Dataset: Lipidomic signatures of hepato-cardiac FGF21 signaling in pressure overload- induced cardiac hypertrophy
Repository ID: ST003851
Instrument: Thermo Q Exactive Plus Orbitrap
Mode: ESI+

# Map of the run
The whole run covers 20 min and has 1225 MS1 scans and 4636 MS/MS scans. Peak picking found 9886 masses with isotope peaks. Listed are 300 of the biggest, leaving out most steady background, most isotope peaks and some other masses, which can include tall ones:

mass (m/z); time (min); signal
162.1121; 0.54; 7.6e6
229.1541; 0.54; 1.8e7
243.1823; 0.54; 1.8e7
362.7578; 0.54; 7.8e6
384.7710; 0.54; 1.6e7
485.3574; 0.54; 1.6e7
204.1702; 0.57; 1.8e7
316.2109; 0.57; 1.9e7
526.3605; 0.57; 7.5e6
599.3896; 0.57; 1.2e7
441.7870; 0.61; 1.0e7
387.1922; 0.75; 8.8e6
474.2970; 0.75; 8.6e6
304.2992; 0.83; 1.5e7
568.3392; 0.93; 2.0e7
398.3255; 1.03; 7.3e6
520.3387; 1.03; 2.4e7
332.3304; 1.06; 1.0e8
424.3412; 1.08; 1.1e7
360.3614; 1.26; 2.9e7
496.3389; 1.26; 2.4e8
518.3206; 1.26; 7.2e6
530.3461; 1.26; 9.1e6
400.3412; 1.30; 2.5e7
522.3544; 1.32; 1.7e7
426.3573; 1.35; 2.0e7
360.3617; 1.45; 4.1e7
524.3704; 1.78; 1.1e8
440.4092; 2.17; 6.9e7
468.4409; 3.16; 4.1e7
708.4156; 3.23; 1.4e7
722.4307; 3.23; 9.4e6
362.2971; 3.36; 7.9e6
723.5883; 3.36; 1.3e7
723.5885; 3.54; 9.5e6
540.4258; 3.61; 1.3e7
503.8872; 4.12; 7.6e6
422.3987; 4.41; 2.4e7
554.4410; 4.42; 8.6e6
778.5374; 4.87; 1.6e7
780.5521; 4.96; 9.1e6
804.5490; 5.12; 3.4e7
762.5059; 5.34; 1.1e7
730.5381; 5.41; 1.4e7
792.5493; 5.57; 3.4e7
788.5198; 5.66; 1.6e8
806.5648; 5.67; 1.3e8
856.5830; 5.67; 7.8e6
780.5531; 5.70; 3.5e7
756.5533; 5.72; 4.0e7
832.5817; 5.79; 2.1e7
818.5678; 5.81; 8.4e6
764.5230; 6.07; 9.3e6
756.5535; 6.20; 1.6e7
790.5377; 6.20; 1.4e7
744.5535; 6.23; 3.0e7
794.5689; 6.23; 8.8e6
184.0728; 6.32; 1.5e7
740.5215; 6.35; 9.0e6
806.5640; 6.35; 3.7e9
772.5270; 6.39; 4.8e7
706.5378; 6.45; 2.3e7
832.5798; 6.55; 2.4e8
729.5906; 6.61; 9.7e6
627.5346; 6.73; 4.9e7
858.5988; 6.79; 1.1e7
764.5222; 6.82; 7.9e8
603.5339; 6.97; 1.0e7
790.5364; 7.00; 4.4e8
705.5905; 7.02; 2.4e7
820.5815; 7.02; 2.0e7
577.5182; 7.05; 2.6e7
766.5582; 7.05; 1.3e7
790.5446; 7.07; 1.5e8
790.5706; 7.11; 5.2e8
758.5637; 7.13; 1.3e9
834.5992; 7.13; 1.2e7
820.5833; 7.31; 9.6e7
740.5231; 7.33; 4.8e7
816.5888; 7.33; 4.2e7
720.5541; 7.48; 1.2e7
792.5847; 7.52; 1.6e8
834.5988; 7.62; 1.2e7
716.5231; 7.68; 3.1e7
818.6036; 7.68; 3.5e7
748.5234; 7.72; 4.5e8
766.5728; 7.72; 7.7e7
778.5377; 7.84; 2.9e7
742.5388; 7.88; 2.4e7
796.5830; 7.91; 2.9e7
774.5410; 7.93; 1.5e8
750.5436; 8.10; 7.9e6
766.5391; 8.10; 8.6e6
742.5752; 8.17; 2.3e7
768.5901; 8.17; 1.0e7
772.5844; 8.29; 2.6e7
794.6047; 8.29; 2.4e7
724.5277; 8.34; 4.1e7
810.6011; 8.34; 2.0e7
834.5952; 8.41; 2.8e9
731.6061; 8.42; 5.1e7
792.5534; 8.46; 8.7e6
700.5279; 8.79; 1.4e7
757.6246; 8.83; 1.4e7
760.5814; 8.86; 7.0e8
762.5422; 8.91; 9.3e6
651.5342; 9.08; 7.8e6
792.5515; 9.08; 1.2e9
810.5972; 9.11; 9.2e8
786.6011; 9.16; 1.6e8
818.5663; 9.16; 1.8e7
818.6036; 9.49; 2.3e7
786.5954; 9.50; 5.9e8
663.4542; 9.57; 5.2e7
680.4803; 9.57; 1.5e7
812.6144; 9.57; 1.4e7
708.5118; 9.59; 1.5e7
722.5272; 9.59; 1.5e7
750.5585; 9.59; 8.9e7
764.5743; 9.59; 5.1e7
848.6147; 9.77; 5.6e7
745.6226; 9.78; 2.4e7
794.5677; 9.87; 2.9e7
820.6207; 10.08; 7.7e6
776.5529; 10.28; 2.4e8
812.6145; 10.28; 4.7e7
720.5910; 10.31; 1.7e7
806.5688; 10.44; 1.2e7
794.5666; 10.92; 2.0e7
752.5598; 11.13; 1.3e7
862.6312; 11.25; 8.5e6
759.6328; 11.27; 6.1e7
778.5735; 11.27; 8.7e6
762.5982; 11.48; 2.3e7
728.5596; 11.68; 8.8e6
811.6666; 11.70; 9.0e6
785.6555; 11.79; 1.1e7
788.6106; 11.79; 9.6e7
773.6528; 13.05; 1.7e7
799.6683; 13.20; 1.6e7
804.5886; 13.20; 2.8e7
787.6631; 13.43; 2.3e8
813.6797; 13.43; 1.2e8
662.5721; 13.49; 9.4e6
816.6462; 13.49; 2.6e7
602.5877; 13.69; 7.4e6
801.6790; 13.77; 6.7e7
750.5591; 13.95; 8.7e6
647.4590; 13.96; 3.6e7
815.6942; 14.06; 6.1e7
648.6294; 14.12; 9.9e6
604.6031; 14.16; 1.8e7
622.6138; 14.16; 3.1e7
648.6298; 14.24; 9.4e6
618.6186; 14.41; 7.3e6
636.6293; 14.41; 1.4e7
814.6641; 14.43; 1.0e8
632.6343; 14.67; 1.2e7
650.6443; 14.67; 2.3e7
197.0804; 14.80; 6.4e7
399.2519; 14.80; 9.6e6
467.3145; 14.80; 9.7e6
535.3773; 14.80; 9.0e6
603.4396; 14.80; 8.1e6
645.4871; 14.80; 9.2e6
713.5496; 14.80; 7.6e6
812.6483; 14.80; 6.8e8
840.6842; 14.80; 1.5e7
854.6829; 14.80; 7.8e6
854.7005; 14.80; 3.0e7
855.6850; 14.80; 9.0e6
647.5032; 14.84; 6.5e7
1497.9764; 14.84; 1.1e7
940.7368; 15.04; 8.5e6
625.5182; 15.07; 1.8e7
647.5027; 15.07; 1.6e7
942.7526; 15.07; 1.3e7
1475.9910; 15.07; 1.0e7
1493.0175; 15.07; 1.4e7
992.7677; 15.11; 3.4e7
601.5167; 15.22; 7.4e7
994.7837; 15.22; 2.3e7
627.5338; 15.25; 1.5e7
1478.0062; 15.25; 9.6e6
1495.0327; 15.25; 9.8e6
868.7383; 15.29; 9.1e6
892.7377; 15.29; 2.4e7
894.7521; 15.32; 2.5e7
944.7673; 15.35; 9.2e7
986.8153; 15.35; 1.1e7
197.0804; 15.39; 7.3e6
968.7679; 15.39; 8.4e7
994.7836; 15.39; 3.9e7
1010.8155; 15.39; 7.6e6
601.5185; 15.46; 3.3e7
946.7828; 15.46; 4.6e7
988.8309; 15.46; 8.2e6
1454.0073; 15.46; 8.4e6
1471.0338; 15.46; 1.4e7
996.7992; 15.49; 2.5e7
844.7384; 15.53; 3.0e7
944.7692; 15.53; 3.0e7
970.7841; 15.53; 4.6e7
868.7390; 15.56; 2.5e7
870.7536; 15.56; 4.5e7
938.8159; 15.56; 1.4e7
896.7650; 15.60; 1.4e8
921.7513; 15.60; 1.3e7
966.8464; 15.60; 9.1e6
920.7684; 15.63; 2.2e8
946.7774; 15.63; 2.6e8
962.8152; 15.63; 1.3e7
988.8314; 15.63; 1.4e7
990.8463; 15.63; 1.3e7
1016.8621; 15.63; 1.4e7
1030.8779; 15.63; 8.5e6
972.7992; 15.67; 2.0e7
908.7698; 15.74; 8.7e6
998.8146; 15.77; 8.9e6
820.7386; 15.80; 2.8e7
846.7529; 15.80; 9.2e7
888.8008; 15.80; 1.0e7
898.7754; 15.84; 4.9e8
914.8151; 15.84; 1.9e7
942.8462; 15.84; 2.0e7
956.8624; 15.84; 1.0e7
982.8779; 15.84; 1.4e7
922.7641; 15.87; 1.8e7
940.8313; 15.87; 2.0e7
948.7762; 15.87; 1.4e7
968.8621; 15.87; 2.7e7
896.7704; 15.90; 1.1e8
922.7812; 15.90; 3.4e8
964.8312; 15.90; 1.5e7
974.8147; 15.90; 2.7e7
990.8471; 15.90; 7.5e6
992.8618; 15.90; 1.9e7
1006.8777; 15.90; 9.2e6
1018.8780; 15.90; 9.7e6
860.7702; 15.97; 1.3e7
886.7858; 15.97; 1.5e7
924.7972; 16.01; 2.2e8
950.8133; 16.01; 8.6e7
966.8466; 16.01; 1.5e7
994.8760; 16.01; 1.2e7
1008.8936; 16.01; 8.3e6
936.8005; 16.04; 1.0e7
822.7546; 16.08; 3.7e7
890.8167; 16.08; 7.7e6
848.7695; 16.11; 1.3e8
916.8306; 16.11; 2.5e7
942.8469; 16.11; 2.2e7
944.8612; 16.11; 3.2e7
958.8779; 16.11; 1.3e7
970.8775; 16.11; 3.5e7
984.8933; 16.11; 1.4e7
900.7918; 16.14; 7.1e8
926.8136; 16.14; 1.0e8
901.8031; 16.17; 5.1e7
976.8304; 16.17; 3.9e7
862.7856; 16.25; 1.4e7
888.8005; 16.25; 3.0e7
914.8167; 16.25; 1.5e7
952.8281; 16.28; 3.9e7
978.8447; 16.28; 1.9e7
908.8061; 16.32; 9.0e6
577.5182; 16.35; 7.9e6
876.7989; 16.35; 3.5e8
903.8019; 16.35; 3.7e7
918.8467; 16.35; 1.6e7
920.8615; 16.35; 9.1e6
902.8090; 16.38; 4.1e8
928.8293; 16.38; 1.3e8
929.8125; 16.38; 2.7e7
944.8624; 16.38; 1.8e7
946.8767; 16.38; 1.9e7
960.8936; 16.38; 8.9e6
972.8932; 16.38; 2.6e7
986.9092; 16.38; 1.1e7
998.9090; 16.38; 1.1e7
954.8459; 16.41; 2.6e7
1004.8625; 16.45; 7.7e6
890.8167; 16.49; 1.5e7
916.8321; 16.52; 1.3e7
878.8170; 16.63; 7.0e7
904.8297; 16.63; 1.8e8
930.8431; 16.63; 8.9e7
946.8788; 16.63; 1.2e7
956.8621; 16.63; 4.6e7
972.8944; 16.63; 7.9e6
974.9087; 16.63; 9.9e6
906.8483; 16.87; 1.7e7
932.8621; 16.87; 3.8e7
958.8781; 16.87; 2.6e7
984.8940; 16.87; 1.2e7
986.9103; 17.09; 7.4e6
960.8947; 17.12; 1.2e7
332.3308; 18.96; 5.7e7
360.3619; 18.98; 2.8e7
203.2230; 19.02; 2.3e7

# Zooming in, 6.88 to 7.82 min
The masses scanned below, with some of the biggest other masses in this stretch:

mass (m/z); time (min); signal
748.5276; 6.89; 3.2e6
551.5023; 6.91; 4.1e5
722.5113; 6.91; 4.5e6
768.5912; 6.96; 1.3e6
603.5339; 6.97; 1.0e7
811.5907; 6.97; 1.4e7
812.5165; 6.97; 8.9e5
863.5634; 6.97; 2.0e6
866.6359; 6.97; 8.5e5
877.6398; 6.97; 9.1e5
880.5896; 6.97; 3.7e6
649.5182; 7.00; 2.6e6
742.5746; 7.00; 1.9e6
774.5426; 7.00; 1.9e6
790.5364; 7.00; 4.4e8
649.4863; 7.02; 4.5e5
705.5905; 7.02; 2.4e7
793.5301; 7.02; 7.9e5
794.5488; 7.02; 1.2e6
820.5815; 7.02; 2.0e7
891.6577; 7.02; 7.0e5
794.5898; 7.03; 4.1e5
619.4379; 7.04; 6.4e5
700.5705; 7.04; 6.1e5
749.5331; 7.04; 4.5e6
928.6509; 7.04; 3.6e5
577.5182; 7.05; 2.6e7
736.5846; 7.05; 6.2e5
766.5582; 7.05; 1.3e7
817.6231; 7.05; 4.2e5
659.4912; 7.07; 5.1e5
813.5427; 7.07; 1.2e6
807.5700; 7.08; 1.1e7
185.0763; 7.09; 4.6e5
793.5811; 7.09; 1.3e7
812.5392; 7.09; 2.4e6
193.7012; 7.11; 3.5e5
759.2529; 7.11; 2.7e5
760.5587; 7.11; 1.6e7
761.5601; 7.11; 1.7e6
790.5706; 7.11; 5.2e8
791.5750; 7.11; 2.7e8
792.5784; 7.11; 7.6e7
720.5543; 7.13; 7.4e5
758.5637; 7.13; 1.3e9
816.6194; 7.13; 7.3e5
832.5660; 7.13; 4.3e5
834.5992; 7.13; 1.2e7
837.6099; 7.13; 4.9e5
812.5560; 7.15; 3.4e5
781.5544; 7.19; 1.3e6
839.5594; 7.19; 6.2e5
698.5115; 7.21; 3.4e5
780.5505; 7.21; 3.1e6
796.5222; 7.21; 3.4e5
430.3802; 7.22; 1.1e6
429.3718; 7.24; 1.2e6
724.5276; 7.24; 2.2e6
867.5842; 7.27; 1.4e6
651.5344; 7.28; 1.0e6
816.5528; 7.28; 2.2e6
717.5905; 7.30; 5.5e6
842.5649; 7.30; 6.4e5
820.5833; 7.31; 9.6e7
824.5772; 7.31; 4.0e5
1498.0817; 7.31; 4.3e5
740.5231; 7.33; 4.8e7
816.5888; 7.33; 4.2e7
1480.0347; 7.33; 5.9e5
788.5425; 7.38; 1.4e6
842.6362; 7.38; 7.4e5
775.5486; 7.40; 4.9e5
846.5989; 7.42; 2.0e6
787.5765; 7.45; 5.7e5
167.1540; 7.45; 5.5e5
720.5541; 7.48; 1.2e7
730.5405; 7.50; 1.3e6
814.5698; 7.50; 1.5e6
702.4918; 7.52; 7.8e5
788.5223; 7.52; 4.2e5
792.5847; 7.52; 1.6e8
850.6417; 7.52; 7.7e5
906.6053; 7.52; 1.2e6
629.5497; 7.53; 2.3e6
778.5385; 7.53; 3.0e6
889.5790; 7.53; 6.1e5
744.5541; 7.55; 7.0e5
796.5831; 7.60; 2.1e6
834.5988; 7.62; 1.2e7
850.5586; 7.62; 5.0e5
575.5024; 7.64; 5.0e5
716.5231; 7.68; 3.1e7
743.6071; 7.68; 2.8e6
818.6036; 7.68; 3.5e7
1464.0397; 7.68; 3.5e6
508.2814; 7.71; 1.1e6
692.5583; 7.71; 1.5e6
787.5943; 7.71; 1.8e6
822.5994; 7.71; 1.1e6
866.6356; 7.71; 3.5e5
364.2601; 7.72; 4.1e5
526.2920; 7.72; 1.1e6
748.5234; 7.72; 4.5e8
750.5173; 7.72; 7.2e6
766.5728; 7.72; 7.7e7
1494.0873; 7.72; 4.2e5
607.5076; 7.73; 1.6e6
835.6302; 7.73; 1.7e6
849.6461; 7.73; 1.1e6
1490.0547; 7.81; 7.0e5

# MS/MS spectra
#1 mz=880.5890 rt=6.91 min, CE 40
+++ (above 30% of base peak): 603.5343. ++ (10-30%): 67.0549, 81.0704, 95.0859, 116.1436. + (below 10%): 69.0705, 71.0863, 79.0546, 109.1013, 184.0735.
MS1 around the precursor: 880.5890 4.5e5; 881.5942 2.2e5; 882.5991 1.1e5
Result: Likely formula C45H83O13P ([M+NH4]+, ion C45H87NO13P+). Confidence 0.93. Class: Glycerophospholipids.
Fragment ions:
603.5343 = C39H71O4+
184.0735 = C5H15NO4P+
109.1013 = C8H13+
95.0859 = C7H11+
81.0704 = C6H9+
79.0546 = C6H7+
71.0863 = C5H11+
69.0705 = C5H9+
67.0549 = C5H7+

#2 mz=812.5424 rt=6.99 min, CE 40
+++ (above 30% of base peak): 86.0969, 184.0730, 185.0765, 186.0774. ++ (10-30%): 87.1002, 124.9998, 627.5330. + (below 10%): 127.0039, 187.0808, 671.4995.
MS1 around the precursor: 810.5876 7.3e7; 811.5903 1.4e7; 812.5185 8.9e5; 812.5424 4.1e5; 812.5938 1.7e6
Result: The ion is C44H79NO10P+. Confidence 0.97. Class: Glycerophospholipids.
Fragment ions:
627.5330 = C41H71O4+
186.0774 = C8H12NO4+
184.0730 = C5H15NO4P+
127.0039 = C5H3O4+
124.9998 = C2H6O4P+
86.0969 = C5H12N+

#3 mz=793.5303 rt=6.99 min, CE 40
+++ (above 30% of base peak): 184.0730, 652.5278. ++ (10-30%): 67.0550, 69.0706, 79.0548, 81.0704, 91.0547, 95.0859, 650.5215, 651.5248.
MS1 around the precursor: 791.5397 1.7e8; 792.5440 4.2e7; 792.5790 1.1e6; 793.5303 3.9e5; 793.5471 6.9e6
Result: Low-mass fragments fit 95.0859 C7H11+, 91.0547 C7H7+, 81.0704 C6H9+, 79.0548 C6H7+, 69.0706 C5H9+, 67.0550 C5H7+. Often a marker: 91.0547 (benzyl or tropylium); isomers are possible. The spectrum may be mixed.

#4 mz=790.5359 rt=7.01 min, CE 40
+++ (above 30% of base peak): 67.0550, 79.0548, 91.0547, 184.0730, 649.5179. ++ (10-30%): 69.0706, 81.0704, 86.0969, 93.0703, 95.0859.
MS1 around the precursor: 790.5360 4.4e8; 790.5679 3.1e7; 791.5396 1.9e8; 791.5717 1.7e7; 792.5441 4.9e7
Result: The ion is C45H77NO8P+. Confidence 1.00. Class: Glycerophospholipids.
Fragment ions:
184.0730 = C5H15NO4P+
95.0859 = C7H11+
93.0703 = C7H9+
91.0547 = C7H7+
86.0969 = C5H12N+
81.0704 = C6H9+
79.0548 = C6H7+
69.0706 = C5H9+
67.0550 = C5H7+

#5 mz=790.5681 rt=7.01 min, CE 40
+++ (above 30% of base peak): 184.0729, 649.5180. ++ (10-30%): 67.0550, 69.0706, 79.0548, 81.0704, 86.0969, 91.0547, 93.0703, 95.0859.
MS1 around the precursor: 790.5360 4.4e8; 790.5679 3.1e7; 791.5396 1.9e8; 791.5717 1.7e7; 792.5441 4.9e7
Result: Likely the lipid PC O-36:4 (C44H82NO7P, [M+Na]+). Another ion of the same compound would help confirm this. Confidence 0.75. The spectrum may be mixed.
Fragment ions:
95.0859 = C7H11+
93.0703 = C7H9+
91.0547 = C7H7+
86.0969 = C5H12N+
81.0704 = C6H9+
79.0548 = C6H7+
69.0706 = C5H9+
67.0550 = C5H7+

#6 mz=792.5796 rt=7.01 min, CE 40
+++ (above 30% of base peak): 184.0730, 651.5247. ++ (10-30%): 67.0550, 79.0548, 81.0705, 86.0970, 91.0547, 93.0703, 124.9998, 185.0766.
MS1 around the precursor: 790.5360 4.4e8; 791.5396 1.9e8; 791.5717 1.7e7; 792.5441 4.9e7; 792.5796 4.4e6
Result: Low-mass fragments fit 93.0703 C7H9+, 91.0547 C7H7+, 86.0970 C5H12N+, 81.0705 C6H9+, 79.0548 C6H7+, 67.0550 C5H7+. Often a marker: 91.0547 (benzyl or tropylium); isomers are possible. The spectrum may be mixed.

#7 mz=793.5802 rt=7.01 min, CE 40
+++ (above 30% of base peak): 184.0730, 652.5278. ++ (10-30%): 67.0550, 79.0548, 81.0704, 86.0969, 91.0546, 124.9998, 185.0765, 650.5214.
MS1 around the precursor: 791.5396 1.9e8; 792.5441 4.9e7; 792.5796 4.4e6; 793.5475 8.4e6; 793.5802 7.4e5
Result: Low-mass fragments fit 91.0546 C7H7+, 86.0969 C5H12N+, 81.0704 C6H9+, 79.0548 C6H7+, 67.0550 C5H7+. Often a marker: 91.0546 (benzyl or tropylium); isomers are possible. The spectrum may be mixed.

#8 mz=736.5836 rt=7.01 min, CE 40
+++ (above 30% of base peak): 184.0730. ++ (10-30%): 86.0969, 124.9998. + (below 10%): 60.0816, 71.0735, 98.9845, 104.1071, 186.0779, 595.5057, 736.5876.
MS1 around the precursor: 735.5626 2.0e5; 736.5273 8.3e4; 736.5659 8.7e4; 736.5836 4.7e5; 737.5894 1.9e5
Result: Tentatively the lipid PC O-32:0;O (C40H82NO8P, [M+H]+). Confidence 0.66.
Fragment ions:
736.5876 = C40H83NO8P+ precursor
184.0730 = C5H15NO4P+
124.9998 = C2H6O4P+
86.0969 = C5H12N+
60.0816 = C3H10N+

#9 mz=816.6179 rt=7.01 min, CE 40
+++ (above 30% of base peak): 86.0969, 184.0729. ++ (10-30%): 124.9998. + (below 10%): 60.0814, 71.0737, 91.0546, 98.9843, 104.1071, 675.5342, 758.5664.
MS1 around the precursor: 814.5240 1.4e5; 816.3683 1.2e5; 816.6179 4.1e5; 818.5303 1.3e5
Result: Low-mass fragments fit 86.0969 C5H12N+, 60.0814 C3H10N+.

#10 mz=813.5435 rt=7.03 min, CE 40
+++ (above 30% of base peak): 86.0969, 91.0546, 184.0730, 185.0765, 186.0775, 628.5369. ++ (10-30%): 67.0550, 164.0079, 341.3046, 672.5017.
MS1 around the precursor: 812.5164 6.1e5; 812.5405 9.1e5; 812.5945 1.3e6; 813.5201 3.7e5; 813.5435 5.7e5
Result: Likely the lipid PS 38:4 (C44H78NO10P, [M+H]+). The selected precursor is its M+1 isotope peak. Confidence 0.87. The spectrum may be mixed.

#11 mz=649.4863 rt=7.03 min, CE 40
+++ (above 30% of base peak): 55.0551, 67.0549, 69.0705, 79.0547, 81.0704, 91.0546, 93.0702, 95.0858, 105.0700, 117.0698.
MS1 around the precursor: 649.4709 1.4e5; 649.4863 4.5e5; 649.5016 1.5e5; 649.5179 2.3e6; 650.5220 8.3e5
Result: Tentative formulas, best first: C35H69O10+, score 0.47. Low-mass fragments fit 117.0698 C9H9+, 105.0700 C8H9+, 95.0858 C7H11+, 93.0702 C7H9+, 91.0546 C7H7+, 81.0704 C6H9+, 79.0547 C6H7+, 69.0705 C5H9+, 67.0549 C5H7+, 55.0551 C4H7+. Often a marker: 91.0546 (benzyl or tropylium); isomers are possible. The spectrum may be mixed.

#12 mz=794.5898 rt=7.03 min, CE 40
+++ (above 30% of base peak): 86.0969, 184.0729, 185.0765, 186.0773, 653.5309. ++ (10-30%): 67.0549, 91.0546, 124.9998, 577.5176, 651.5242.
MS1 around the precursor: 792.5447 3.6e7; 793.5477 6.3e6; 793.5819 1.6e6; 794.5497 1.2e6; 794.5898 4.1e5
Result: Low-mass fragments fit 91.0546 C7H7+, 86.0969 C5H12N+, 67.0549 C5H7+. The spectrum may be mixed.

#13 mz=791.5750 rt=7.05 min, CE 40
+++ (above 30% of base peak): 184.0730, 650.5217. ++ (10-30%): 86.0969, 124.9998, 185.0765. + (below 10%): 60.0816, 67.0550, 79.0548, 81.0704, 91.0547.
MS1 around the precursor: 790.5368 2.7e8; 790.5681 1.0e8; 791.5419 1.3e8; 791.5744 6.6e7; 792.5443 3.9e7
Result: Likely the lipid PC O-38:7 (C46H80NO7P, [M+H]+). The selected precursor is its M+1 isotope peak. Confidence 0.79. The spectrum may be mixed.

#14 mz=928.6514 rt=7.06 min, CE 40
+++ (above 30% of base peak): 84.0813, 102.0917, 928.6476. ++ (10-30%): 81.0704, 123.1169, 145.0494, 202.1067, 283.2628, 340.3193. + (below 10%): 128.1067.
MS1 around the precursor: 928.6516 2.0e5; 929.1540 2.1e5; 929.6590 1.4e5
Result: Low-mass fragments fit 123.1169 C9H15+, 84.0813 C5H10N+, 81.0704 C6H9+. Often a marker: 84.0813 (lysine or pipecolate immonium); isomers are possible.

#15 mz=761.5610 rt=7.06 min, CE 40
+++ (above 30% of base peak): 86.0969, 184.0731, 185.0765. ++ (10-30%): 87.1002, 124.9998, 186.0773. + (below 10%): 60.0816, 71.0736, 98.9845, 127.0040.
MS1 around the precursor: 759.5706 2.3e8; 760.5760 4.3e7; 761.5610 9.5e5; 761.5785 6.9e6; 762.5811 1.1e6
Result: Low-mass fragments fit 86.0969 C5H12N+, 60.0816 C3H10N+. The spectrum may be mixed.

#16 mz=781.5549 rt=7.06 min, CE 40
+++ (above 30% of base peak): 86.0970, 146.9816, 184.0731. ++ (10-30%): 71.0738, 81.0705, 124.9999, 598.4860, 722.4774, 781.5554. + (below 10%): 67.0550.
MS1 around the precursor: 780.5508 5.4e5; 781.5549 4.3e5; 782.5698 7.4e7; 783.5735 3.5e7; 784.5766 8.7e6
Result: Tentative composition C42H80NNaO8P+. Confidence 0.89. Class: Glycerophospholipids. The selected precursor is its M+1 isotope peak.

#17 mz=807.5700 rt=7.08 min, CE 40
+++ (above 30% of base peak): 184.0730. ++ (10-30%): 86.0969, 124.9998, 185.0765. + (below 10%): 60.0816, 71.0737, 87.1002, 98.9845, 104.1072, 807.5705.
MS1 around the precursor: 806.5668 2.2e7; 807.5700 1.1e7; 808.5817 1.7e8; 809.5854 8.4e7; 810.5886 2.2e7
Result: [M+H]+ of PC 38:6, C46H80NO8P. The selected precursor is its M+1 isotope peak. Confidence 0.92.

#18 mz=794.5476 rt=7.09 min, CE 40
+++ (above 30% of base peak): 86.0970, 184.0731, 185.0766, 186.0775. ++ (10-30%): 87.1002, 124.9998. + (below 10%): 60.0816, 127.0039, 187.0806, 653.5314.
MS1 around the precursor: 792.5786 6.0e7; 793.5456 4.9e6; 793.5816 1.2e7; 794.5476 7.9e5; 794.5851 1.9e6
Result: Low-mass fragments fit 127.0039 C5H3O4+, 86.0970 C5H12N+, 60.0816 C3H10N+. The spectrum may be mixed.

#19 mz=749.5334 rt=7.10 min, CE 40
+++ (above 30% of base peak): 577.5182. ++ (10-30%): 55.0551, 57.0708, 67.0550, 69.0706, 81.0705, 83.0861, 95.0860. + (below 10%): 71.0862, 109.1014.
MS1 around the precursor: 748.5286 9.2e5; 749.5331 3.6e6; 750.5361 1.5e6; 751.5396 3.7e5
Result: Likely formula C40H77O10P ([M+H]+, ion C40H78O10P+). Confidence 0.97. Class: Glycerophospholipids.
Fragment ions:
577.5182 = C37H69O4+
109.1014 = C8H13+
95.0860 = C7H11+
83.0861 = C6H11+
81.0705 = C6H9+
71.0862 = C5H11+
69.0706 = C5H9+
67.0550 = C5H7+
57.0708 = C4H9+
55.0551 = C4H7+

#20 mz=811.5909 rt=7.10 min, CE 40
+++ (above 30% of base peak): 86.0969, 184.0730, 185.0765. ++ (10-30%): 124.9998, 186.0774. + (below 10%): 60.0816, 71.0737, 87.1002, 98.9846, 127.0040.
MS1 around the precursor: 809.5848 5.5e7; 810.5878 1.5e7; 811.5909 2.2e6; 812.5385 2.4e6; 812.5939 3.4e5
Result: Tentative composition C43H85N2NaO8P+. Another ion of the same compound would help confirm this. Confidence 0.71.
Fragment ions:
86.0969 = C5H12N+
60.0816 = C3H10N+

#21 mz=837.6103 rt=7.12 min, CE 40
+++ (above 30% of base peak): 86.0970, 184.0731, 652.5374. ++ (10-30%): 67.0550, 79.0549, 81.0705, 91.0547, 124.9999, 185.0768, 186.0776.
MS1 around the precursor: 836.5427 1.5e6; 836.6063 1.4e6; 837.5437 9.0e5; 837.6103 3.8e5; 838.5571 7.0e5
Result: Tentative composition C47H86N2O8P+. The spectrum may be mixed.
Fragment ions:
184.0731 = C5H15NO4P+
124.9999 = C2H6O4P+
91.0547 = C7H7+
86.0970 = C5H12N+
81.0705 = C6H9+
79.0549 = C6H7+
67.0550 = C5H7+

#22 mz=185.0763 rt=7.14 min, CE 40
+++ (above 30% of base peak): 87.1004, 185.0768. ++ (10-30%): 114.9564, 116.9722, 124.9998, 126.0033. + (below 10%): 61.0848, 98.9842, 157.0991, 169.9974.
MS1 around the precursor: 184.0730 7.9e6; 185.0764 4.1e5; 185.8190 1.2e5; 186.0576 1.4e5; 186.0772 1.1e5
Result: The ion is C5H15NO4P+. The selected precursor is its M+1 isotope peak.

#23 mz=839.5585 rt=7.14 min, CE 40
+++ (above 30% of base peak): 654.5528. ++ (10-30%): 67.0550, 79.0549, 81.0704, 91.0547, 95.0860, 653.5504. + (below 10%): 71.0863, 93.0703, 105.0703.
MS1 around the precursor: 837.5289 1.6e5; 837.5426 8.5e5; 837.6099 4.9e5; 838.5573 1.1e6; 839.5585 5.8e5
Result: The ion is C48H81NaO8P+. Another ion of the same compound would help confirm this. Confidence 0.91.
Fragment ions:
105.0703 = C8H9+
95.0860 = C7H11+
93.0703 = C7H9+
91.0547 = C7H7+
81.0704 = C6H9+
79.0549 = C6H7+
71.0863 = C5H11+
67.0550 = C5H7+

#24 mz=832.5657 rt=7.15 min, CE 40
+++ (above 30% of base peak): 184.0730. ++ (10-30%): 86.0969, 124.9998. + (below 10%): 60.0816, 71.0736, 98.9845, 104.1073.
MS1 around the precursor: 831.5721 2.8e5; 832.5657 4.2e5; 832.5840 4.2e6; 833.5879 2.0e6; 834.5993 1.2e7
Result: Tentative composition C44H83NO11P+. Confidence 0.72. Class: Glycerophospholipids. The spectrum may be mixed.
Fragment ions:
184.0730 = C5H15NO4P+
124.9998 = C2H6O4P+
86.0969 = C5H12N+
60.0816 = C3H10N+

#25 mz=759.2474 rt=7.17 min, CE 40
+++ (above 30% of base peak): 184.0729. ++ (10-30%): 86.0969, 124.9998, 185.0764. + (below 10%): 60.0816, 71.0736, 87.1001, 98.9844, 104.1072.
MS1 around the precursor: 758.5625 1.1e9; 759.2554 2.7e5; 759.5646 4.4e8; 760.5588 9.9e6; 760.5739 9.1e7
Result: Low-mass fragments fit 86.0969 C5H12N+, 60.0816 C3H10N+.

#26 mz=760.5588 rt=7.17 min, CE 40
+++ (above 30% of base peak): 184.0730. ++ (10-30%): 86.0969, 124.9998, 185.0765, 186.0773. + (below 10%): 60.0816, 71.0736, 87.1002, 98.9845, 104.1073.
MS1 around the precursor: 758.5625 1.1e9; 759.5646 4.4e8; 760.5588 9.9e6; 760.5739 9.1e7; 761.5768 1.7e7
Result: Tentative composition C40H79N3O8P+. Another ion of the same compound would help confirm this. Confidence 0.67. The spectrum may be mixed.
Fragment ions:
124.9998 = C2H6O4P+
98.9845 = H4O4P+
86.0969 = C5H12N+
60.0816 = C3H10N+

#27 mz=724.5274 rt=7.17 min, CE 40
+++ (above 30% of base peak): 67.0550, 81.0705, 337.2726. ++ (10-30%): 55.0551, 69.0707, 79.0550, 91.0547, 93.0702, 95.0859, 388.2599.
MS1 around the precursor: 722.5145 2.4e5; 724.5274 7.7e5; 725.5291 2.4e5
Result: Likely the lipid PE O-36:5 (C41H74NO7P, [M+H]+). Confidence 0.86.
Fragment ions:
388.2599 = C20H39NO4P+
337.2726 = C21H37O3+
95.0859 = C7H11+
93.0702 = C7H9+
91.0547 = C7H7+
81.0705 = C6H9+
79.0550 = C6H7+
69.0707 = C5H9+
67.0550 = C5H7+
55.0551 = C4H7+

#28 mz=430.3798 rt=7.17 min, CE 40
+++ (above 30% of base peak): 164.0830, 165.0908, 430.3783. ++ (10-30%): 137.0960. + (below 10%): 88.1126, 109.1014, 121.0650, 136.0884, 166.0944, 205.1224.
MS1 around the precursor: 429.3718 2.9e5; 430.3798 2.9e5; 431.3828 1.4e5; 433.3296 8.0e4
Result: Tentative formulas, best first: C27H48N3O+, score 0.18.

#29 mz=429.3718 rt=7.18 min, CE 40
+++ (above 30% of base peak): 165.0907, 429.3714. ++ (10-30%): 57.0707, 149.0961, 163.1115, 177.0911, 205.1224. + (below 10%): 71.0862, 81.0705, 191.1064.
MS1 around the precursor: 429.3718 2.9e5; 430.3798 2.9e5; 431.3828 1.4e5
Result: The ion is C29H49O2+. Confidence 0.98. Class: Prenol lipids.
Possible structures for C29H48O2 [M+H]+ (probability):
26% Cc1c(C)c2c(c(C)c1O)CCC(C)(C=CCC(C)CCCC(C)CCCC(C)C)O2
74% other
Fragment ions:
429.3714 = C29H49O2+ precursor
205.1224 = C13H17O2+
191.1064 = C12H15O2+
177.0911 = C11H13O2+
165.0907 = C10H13O2+
163.1115 = C11H15O+
149.0961 = C10H13O+
81.0705 = C6H9+
71.0862 = C5H11+
57.0707 = C4H9+

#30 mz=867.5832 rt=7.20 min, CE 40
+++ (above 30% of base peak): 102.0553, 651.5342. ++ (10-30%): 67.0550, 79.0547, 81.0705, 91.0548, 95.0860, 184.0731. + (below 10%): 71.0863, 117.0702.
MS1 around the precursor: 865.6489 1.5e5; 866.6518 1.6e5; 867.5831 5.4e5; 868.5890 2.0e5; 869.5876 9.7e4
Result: Tentative composition C47H84N2O10P+. Another ion of the same compound would help confirm this. Confidence 0.68.
Fragment ions:
184.0731 = C5H15NO4P+
117.0702 = C9H9+
102.0553 = C4H8NO2+
95.0860 = C7H11+
91.0548 = C7H7+
81.0705 = C6H9+
79.0547 = C6H7+
71.0863 = C5H11+
67.0550 = C5H7+

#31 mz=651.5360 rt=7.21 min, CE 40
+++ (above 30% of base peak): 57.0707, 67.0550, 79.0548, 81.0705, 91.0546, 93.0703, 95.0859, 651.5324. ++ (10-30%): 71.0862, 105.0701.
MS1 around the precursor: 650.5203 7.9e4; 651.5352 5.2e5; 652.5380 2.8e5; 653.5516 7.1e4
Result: Tentative composition C43H71O4+.
Fragment ions:
651.5324 = C43H71O4+ precursor
105.0701 = C8H9+
95.0859 = C7H11+
93.0703 = C7H9+
91.0546 = C7H7+
81.0705 = C6H9+
79.0548 = C6H7+
71.0862 = C5H11+
67.0550 = C5H7+
57.0707 = C4H9+

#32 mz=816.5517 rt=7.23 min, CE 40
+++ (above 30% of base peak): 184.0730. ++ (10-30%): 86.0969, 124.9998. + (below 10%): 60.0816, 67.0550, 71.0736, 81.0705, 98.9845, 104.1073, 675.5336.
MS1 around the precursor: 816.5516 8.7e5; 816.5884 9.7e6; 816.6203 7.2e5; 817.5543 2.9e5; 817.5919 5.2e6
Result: Low-mass fragments fit 86.0969 C5H12N+, 60.0816 C3H10N+. The spectrum may be mixed.

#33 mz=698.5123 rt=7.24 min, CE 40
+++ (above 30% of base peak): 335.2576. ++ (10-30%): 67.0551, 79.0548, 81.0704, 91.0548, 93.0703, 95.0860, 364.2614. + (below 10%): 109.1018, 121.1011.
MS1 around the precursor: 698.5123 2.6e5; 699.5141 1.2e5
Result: The ion is C39H73NO7P+. Confidence 0.99. Class: Glycerophospholipids.
Fragment ions:
364.2614 = C18H39NO4P+
335.2576 = C21H35O3+
121.1011 = C9H13+
109.1018 = C8H13+
95.0860 = C7H11+
93.0703 = C7H9+
91.0548 = C7H7+
81.0704 = C6H9+
79.0548 = C6H7+
67.0551 = C5H7+

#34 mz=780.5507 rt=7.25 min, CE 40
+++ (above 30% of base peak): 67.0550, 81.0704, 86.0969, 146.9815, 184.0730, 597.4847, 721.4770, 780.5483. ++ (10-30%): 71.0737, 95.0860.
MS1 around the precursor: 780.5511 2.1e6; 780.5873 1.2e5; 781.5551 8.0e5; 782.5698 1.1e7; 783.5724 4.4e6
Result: Likely formula C42H80NO8P ([M+Na]+, ion C42H80NNaO8P+). Confidence 0.95. Class: Glycerophospholipids.
Fragment ions:
780.5483 = C42H80NNaO8P+ precursor
721.4770 = C39H71NaO8P+ (C3H9N lost)
146.9815 = C2H5NaO4P+
95.0860 = C7H11+
86.0969 = C5H12N+
81.0704 = C6H9+
67.0550 = C5H7+

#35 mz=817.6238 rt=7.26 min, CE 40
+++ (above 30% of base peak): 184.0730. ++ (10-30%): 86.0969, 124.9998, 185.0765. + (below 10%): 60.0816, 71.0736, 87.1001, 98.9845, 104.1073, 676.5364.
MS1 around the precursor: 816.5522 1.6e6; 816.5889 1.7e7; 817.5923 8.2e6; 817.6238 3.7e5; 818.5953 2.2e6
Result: Low-mass fragments fit 86.0969 C5H12N+, 60.0816 C3H10N+. The spectrum may be mixed.

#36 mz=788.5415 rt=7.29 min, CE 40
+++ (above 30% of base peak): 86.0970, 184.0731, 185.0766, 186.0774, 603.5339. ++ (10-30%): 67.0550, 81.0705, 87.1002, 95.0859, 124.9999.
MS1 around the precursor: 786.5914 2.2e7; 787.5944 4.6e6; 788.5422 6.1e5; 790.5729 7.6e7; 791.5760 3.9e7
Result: Likely formula C42H78NO10P ([M+H]+, ion C42H79NO10P+). Confidence 0.97. Class: Glycerophospholipids.
Fragment ions:
603.5339 = C39H71O4+
186.0774 = C8H12NO4+
184.0731 = C5H15NO4P+
124.9999 = C2H6O4P+
95.0859 = C7H11+
86.0970 = C5H12N+
81.0705 = C6H9+
67.0550 = C5H7+

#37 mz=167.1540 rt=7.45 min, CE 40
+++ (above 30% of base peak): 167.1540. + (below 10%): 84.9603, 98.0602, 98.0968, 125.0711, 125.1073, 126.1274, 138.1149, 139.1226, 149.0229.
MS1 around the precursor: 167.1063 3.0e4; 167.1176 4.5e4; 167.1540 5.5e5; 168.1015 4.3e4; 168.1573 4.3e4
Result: The ion is C10H19N2+. Confidence 0.99.
Fragment ions:
167.1540 = C10H19N2+ precursor
139.1226 = C8H15N2+ (C2H4 lost)
126.1274 = C8H16N+ (C2H3N lost)
125.1073 = C7H13N2+ (C3H6 lost)
98.0968 = C6H12N+ (C4H7N lost)

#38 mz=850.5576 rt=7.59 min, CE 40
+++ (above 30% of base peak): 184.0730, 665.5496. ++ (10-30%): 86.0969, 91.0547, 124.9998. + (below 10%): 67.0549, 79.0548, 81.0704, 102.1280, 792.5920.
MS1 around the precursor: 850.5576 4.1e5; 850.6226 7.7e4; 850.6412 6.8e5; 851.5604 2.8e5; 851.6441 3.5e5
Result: Tentatively the lipid PS 41:6 (C47H80NO10P, [M+H]+). Confidence 0.52. The spectrum may be mixed.
Fragment ions:
184.0730 = C5H15NO4P+
124.9998 = C2H6O4P+
102.1280 = C6H16N+
91.0547 = C7H7+
86.0969 = C5H12N+
81.0704 = C6H9+
79.0548 = C6H7+
67.0549 = C5H7+

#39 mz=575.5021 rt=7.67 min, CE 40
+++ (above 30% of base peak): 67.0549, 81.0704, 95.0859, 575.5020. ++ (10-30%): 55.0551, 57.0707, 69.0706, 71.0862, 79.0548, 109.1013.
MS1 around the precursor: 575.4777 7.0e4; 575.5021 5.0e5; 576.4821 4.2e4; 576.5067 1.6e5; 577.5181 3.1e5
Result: The ion is C37H67O4+. Confidence 1.00. Class: Glycerolipids.
Fragment ions:
575.5020 = C37H67O4+ precursor
109.1013 = C8H13+
95.0859 = C7H11+
81.0704 = C6H9+
79.0548 = C6H7+
71.0862 = C5H11+
69.0706 = C5H9+
67.0549 = C5H7+
57.0707 = C4H9+
55.0551 = C4H7+

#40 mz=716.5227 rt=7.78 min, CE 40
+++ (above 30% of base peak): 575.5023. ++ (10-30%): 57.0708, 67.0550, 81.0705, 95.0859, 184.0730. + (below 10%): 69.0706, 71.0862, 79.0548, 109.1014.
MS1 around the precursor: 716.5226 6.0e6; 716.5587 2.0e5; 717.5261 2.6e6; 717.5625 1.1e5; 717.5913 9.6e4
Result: The ion is C39H75NO8P+. Confidence 1.00. Class: Glycerophospholipids.
Fragment ions:
575.5023 = C37H67O4+
184.0730 = C5H15NO4P+
109.1014 = C8H13+
95.0859 = C7H11+
81.0705 = C6H9+
79.0548 = C6H7+
71.0862 = C5H11+
69.0706 = C5H9+
67.0550 = C5H7+
57.0708 = C4H9+

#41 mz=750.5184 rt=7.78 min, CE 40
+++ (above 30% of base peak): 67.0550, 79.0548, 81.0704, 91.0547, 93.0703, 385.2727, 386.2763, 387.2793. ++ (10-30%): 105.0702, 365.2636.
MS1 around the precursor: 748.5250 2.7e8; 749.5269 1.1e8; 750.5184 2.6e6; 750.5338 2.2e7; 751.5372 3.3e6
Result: Low-mass fragments fit 105.0702 C8H9+, 93.0703 C7H9+, 91.0547 C7H7+, 81.0704 C6H9+, 79.0548 C6H7+, 67.0550 C5H7+. Often a marker: 91.0547 (benzyl or tropylium); isomers are possible. The spectrum may be mixed.

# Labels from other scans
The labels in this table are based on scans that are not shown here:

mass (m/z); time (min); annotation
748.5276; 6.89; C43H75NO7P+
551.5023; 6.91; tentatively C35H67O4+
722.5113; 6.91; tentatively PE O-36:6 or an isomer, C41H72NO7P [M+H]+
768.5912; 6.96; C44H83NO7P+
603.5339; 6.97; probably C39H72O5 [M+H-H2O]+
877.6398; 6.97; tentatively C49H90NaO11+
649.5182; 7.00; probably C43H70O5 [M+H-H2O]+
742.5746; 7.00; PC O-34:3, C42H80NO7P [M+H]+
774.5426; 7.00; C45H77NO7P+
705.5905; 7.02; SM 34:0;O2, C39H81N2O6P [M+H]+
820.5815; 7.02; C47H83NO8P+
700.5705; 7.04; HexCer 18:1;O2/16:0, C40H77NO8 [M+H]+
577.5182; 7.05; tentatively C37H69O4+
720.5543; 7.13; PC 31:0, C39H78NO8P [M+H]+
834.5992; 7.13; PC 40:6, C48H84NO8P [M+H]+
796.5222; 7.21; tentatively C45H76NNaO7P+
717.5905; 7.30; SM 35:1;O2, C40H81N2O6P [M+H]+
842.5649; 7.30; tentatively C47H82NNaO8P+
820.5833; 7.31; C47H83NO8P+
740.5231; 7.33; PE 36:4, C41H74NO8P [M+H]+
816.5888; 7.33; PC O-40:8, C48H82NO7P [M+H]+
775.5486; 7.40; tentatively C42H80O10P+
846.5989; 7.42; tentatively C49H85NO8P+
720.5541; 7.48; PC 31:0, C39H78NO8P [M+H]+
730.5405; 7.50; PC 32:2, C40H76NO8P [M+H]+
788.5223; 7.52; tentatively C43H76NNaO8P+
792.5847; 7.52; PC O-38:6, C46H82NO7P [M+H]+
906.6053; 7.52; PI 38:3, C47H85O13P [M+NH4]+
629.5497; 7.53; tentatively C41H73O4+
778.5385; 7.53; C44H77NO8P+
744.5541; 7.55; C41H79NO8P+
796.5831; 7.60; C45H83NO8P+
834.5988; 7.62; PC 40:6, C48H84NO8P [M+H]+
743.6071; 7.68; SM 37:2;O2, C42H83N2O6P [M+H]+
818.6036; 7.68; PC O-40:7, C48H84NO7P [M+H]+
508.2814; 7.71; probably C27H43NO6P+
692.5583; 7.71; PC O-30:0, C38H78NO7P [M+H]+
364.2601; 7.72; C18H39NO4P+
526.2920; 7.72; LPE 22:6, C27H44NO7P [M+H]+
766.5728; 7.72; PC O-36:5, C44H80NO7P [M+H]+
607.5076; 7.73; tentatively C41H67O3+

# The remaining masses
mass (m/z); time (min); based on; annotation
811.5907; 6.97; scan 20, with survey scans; probably an isotope peak of 808.5820, and not the ion that its scan alone suggests
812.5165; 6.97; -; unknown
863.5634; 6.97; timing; probably [M+H]+ of the molecule that gives 880.5896 (C45H83O13P)
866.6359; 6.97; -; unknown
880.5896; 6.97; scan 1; probably C45H83O13P [M+NH4]+
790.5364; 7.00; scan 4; C45H77NO8P+
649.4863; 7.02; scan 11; unknown
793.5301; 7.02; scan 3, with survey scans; probably an isotope peak of 790.5364
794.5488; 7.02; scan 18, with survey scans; probably an isotope peak of 790.5364
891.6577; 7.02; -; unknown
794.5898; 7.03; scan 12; unknown
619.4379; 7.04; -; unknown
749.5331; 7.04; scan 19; probably C40H77O10P [M+H]+
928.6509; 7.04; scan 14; unknown
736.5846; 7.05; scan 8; tentatively PC O-32:0;O, C40H82NO8P [M+H]+
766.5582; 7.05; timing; probably [M+NH4]+ of the molecule that gives 749.5331 (C40H77O10P)
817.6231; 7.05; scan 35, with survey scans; probably an isotope peak of 816.6194
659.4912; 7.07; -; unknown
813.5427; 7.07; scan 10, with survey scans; probably an isotope peak of 812.5392
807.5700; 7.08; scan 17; perhaps an isotope peak of C46H81NO8P+
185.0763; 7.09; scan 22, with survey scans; probably an isotope peak of 184.0730
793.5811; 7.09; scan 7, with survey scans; probably an isotope peak of 790.5706
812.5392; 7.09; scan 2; C44H79NO10P+
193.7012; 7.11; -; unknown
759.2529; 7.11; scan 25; unknown
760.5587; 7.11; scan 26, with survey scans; probably an isotope peak of 758.5637, and not the ion that its scan alone suggests
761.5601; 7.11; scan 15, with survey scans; probably an isotope peak of 758.5637
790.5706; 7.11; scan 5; likely PC O-36:4, C44H82NO7P [M+Na]+ (the spectrum may be mixed)
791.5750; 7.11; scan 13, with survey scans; probably an isotope peak of 790.5706
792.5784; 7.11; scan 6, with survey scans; probably an isotope peak of 790.5706
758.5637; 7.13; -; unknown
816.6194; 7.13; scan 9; unknown
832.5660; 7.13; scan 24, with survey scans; probably an isotope peak of 830.5670, and not the ion that its scan alone suggests
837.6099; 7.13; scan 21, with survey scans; probably an isotope peak of 834.5992, and not the ion that its scan alone suggests
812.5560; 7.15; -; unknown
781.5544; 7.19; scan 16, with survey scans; probably an isotope peak of 780.5505
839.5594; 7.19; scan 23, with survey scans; probably an isotope peak of 838.5571, and not the ion that its scan alone suggests
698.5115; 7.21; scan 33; C39H73NO7P+
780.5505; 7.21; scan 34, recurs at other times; probably C42H80NO8P [M+Na]+ (perhaps background, or a peak's tail)
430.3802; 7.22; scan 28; unknown
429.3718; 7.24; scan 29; C29H49O2+
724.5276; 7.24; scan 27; likely PE O-36:5, C41H74NO7P [M+H]+
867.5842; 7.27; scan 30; tentatively C47H84N2O10P+
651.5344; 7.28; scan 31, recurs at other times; tentatively C43H71O4+ (perhaps background, or a peak's tail)
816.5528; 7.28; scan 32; unknown
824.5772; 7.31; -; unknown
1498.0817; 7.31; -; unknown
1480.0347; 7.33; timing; probably [2M+H]+ of the molecule that gives 740.5231 (PE 36:4)
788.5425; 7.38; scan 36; probably C42H78NO10P [M+H]+
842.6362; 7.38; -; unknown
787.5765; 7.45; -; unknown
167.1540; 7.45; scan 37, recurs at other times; C10H19N2+ (perhaps background, or a peak's tail)
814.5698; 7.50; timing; probably [M+Na]+ of the molecule that gives 792.5847 (PC O-38:6)
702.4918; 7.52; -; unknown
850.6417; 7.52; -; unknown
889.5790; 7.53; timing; probably [M+H]+ of the molecule that gives 906.6053 (PI 38:3)
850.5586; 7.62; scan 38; tentatively PS 41:6, C47H80NO10P [M+H]+ (the spectrum may be mixed)
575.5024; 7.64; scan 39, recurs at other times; C37H67O4+ (perhaps background, or a peak's tail)
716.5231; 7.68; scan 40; C39H75NO8P+
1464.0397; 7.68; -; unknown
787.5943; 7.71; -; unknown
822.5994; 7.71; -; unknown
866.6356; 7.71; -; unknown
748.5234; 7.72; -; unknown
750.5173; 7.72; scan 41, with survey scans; probably an isotope peak of 748.5234
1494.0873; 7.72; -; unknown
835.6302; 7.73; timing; probably [M+NH4]+ of the molecule that gives 818.6036 (PC O-40:7)
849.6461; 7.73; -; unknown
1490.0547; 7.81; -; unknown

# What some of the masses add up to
- At 6.97 min, 2 masses probably come from one molecule, C45H83O13P: 880.5896 [M+NH4]+ and 863.5634 [M+H]+.
- At 7.04 min, 2 masses probably come from one molecule, C40H77O10P: 749.5331 [M+H]+ and 766.5582 [M+NH4]+.
- At 7.33 min, 2 masses probably come from one molecule, PE 36:4 (C41H74NO8P): 740.5231 [M+H]+ and 1480.0347 [2M+H]+.
- At 7.52 min, 2 masses probably come from one molecule, PC O-38:6 (C46H82NO7P): 792.5847 [M+H]+ and 814.5698 [M+Na]+.
- At 7.52 min, 2 masses probably come from one molecule, PI 38:3 (C47H85O13P): 906.6053 [M+NH4]+ and 889.5790 [M+H]+.
- At 7.68 min, 2 masses probably come from one molecule, PC O-40:7 (C48H84NO7P): 818.6036 [M+H]+ and 835.6302 [M+NH4]+.